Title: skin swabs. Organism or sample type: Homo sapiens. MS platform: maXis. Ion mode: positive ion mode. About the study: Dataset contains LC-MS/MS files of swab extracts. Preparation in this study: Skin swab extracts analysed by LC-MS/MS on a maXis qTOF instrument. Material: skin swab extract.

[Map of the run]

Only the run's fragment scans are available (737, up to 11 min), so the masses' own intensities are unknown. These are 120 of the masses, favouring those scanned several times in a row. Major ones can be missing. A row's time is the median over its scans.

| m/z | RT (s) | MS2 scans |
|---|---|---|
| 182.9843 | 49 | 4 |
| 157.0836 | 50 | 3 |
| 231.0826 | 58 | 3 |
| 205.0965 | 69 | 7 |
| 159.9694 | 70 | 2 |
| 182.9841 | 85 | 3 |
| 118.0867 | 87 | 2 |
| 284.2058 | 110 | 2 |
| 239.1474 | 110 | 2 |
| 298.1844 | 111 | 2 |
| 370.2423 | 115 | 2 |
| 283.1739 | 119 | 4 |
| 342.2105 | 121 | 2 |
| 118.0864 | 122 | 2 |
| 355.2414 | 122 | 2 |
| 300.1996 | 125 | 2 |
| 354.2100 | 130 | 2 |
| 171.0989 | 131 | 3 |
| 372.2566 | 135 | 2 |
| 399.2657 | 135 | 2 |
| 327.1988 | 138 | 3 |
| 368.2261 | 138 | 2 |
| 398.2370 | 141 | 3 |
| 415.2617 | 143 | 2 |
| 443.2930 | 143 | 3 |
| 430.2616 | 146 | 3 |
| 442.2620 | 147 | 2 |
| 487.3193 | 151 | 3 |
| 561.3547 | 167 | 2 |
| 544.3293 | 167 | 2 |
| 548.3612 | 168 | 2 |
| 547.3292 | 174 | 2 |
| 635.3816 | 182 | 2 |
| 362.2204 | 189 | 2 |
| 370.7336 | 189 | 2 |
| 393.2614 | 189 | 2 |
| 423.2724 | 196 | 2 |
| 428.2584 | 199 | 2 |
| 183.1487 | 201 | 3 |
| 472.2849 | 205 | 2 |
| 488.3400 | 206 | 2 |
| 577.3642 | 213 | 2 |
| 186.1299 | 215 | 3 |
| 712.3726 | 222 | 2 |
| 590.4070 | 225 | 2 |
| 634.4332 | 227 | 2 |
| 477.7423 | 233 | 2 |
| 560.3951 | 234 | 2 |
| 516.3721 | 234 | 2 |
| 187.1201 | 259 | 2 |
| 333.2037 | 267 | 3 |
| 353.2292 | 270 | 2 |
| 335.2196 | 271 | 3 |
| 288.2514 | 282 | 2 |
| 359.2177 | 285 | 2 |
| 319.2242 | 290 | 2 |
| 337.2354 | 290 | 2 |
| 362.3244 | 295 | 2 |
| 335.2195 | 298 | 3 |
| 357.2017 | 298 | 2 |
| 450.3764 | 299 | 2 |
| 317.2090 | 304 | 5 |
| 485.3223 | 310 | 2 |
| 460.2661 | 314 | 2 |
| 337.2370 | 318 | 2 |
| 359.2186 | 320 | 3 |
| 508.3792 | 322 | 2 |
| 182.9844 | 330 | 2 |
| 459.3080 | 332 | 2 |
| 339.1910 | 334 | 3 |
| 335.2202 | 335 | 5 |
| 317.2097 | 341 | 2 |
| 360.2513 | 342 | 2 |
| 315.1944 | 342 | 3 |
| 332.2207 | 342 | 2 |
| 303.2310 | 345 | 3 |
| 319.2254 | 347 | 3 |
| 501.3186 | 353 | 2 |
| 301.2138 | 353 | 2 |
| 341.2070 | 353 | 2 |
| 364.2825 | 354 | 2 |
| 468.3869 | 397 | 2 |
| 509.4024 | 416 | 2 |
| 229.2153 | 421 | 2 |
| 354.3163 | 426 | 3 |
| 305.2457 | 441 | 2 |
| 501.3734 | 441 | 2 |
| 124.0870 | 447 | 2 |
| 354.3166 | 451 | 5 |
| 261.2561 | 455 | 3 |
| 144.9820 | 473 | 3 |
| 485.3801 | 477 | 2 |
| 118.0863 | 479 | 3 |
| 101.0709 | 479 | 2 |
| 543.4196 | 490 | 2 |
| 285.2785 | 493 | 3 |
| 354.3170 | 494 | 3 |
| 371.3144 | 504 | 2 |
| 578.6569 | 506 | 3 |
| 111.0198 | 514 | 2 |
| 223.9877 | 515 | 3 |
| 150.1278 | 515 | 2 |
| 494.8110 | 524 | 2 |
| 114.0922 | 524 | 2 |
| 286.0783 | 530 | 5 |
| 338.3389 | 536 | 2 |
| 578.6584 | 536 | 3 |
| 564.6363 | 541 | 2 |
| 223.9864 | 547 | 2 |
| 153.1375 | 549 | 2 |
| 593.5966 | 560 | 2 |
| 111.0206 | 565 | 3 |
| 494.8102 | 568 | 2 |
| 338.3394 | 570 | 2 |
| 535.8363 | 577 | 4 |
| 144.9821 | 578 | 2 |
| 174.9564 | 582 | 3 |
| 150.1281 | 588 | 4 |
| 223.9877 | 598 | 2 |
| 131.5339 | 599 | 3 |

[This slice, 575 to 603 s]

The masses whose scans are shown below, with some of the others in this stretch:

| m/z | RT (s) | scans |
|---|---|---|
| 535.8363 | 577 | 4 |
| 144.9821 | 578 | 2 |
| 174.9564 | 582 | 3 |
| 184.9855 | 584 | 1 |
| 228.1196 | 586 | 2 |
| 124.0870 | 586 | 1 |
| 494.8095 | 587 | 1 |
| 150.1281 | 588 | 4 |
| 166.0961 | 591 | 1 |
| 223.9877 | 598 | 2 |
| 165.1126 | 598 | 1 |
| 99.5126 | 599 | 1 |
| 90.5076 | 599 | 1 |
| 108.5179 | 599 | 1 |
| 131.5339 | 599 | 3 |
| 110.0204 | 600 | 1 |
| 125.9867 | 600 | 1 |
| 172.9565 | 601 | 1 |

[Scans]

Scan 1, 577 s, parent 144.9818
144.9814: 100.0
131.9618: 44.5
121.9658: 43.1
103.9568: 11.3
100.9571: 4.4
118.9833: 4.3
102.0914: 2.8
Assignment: Likely inorganic or metal-containing ion. Confidence 0.80.

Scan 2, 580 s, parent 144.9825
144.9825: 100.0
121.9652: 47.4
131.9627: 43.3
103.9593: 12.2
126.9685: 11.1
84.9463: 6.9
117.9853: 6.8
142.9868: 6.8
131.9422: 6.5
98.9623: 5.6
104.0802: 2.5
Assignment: Likely inorganic or metal-containing ion. Confidence 0.80.

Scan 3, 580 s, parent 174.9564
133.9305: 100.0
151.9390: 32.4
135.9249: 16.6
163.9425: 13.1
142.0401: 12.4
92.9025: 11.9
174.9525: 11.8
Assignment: Likely inorganic or metal-containing ion. Confidence 0.80.

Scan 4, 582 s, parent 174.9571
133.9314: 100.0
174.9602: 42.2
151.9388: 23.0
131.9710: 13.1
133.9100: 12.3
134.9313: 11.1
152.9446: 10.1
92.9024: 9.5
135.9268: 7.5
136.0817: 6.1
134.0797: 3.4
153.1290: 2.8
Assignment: Likely inorganic or metal-containing ion. A better scan would help confirm this. Confidence 0.78.

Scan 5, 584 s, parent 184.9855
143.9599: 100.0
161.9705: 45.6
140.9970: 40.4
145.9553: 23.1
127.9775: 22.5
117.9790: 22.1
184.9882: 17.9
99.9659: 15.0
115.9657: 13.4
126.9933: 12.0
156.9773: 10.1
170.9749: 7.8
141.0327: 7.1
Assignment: Likely inorganic or metal-containing ion. Confidence 0.80.

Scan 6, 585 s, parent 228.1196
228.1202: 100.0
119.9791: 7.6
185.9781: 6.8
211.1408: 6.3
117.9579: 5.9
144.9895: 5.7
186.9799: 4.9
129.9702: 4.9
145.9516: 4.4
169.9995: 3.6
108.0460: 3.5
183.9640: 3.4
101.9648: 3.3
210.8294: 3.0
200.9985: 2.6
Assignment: Ion formula probably C9H19NNaO4+. Another ion of the same compound would help confirm this.

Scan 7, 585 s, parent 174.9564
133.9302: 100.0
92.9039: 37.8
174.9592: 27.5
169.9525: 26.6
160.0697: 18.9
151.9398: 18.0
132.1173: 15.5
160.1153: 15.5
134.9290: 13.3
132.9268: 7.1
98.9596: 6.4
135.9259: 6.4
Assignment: Likely inorganic or metal-containing ion. Confidence 0.80.

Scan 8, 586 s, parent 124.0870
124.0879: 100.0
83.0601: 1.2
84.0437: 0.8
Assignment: The ion is C6H10N3+. A better scan would help confirm this. Confidence 0.96.
Assigned peaks:
124.0879: C6H10N3+ (precursor)
83.0601: C4H7N2+ (C2H3N lost)

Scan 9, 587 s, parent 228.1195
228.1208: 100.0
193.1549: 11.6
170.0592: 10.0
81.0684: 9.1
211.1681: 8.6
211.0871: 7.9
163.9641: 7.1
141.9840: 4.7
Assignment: The ion is C9H19NNaO4+. Another ion of the same compound would help confirm this.

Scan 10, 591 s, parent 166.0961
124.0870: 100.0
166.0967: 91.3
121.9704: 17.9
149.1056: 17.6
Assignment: C8H12N3O+; most likely C8H11N3O as [M+H]+. No structure assigned. A better scan would help confirm this. Confidence 0.89.
Assigned peaks:
166.0967: C8H12N3O+ (precursor)
124.0870: C6H10N3+ (C2H2O lost)

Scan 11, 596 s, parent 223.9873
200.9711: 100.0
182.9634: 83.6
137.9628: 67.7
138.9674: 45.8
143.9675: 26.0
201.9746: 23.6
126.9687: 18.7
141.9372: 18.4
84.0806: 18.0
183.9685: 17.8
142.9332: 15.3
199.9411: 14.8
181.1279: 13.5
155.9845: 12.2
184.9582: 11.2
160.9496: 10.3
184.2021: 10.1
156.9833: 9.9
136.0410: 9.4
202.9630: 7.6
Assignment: Likely inorganic or metal-containing ion. A better scan would help confirm this. Confidence 0.76.

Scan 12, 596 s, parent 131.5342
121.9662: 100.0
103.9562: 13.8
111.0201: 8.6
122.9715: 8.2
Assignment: Likely inorganic or metal-containing ion. Confidence 0.80.

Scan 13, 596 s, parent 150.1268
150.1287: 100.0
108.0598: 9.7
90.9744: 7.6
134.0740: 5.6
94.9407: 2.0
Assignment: Ion formula probably C10H16N+.

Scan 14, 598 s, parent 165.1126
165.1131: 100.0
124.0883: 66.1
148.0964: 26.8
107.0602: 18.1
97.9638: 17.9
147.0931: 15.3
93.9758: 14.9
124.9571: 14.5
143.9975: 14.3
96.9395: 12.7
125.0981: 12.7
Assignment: Ion formula probably C8H13N4+. A better scan would help confirm this.

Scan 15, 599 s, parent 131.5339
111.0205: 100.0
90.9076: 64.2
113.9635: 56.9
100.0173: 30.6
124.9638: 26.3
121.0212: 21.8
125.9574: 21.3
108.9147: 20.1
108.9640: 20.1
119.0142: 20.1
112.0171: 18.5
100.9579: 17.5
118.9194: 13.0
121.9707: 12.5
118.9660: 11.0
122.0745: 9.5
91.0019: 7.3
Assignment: Likely inorganic or metal-containing ion. Confidence 0.80.

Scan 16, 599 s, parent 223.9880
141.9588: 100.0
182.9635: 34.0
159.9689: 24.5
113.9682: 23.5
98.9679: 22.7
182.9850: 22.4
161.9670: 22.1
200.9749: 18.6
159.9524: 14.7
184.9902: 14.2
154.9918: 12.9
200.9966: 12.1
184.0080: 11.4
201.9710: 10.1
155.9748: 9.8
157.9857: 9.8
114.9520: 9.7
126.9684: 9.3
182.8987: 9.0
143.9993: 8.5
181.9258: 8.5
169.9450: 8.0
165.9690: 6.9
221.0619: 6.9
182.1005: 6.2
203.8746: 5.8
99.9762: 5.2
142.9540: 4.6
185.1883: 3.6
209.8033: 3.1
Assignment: Likely inorganic or metal-containing ion. A better scan would help confirm this. Confidence 0.77.

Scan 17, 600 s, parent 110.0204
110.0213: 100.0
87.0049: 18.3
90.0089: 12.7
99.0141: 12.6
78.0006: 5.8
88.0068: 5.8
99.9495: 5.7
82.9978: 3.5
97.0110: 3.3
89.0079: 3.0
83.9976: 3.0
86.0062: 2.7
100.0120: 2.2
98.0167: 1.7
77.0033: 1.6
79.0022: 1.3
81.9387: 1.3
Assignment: Likely inorganic or metal-containing ion. A better scan would help confirm this. Confidence 0.80.

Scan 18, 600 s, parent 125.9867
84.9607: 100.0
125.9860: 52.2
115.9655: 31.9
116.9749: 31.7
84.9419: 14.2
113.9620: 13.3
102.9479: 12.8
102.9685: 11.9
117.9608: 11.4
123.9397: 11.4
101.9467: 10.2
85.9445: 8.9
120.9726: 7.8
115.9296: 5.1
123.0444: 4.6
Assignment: Likely inorganic or metal-containing ion. Confidence 0.80.

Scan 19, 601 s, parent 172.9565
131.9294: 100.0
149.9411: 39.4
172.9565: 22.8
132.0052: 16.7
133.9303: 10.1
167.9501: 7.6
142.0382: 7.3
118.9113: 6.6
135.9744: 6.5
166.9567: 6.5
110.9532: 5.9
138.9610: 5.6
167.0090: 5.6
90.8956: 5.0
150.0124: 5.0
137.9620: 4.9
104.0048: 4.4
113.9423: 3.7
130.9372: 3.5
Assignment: Likely inorganic or metal-containing ion. Confidence 0.80.

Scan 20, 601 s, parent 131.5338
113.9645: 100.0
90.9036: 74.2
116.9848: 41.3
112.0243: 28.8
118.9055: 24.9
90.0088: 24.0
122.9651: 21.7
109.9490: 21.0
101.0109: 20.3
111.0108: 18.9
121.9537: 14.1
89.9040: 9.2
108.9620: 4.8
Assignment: Likely inorganic or metal-containing ion. A better scan would help confirm this. Confidence 0.78.

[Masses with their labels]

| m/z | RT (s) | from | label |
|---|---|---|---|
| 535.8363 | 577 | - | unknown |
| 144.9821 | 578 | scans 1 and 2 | probably an inorganic or metal-containing ion |
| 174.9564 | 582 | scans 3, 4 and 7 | probably an inorganic or metal-containing ion |
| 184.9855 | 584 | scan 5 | probably an inorganic or metal-containing ion |
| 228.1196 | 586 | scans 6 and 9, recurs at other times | tentatively C9H19NNaO4+ (perhaps background, or a peak's tail) |
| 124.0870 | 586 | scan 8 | probably C6H10N3+ |
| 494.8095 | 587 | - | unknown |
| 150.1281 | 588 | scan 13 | tentatively C10H16N+ |
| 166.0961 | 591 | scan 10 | probably C8H11N3O [M+H]+ |
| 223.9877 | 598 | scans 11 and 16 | probably an inorganic or metal-containing ion |
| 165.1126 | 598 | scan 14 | tentatively C8H13N4+ |
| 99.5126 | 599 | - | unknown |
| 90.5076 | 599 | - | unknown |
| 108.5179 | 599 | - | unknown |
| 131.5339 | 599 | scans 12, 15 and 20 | probably an inorganic or metal-containing ion |
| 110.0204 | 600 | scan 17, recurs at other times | probably an inorganic or metal-containing ion (perhaps background, or a peak's tail) |
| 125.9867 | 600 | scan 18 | probably an inorganic or metal-containing ion |
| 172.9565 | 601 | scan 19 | probably an inorganic or metal-containing ion |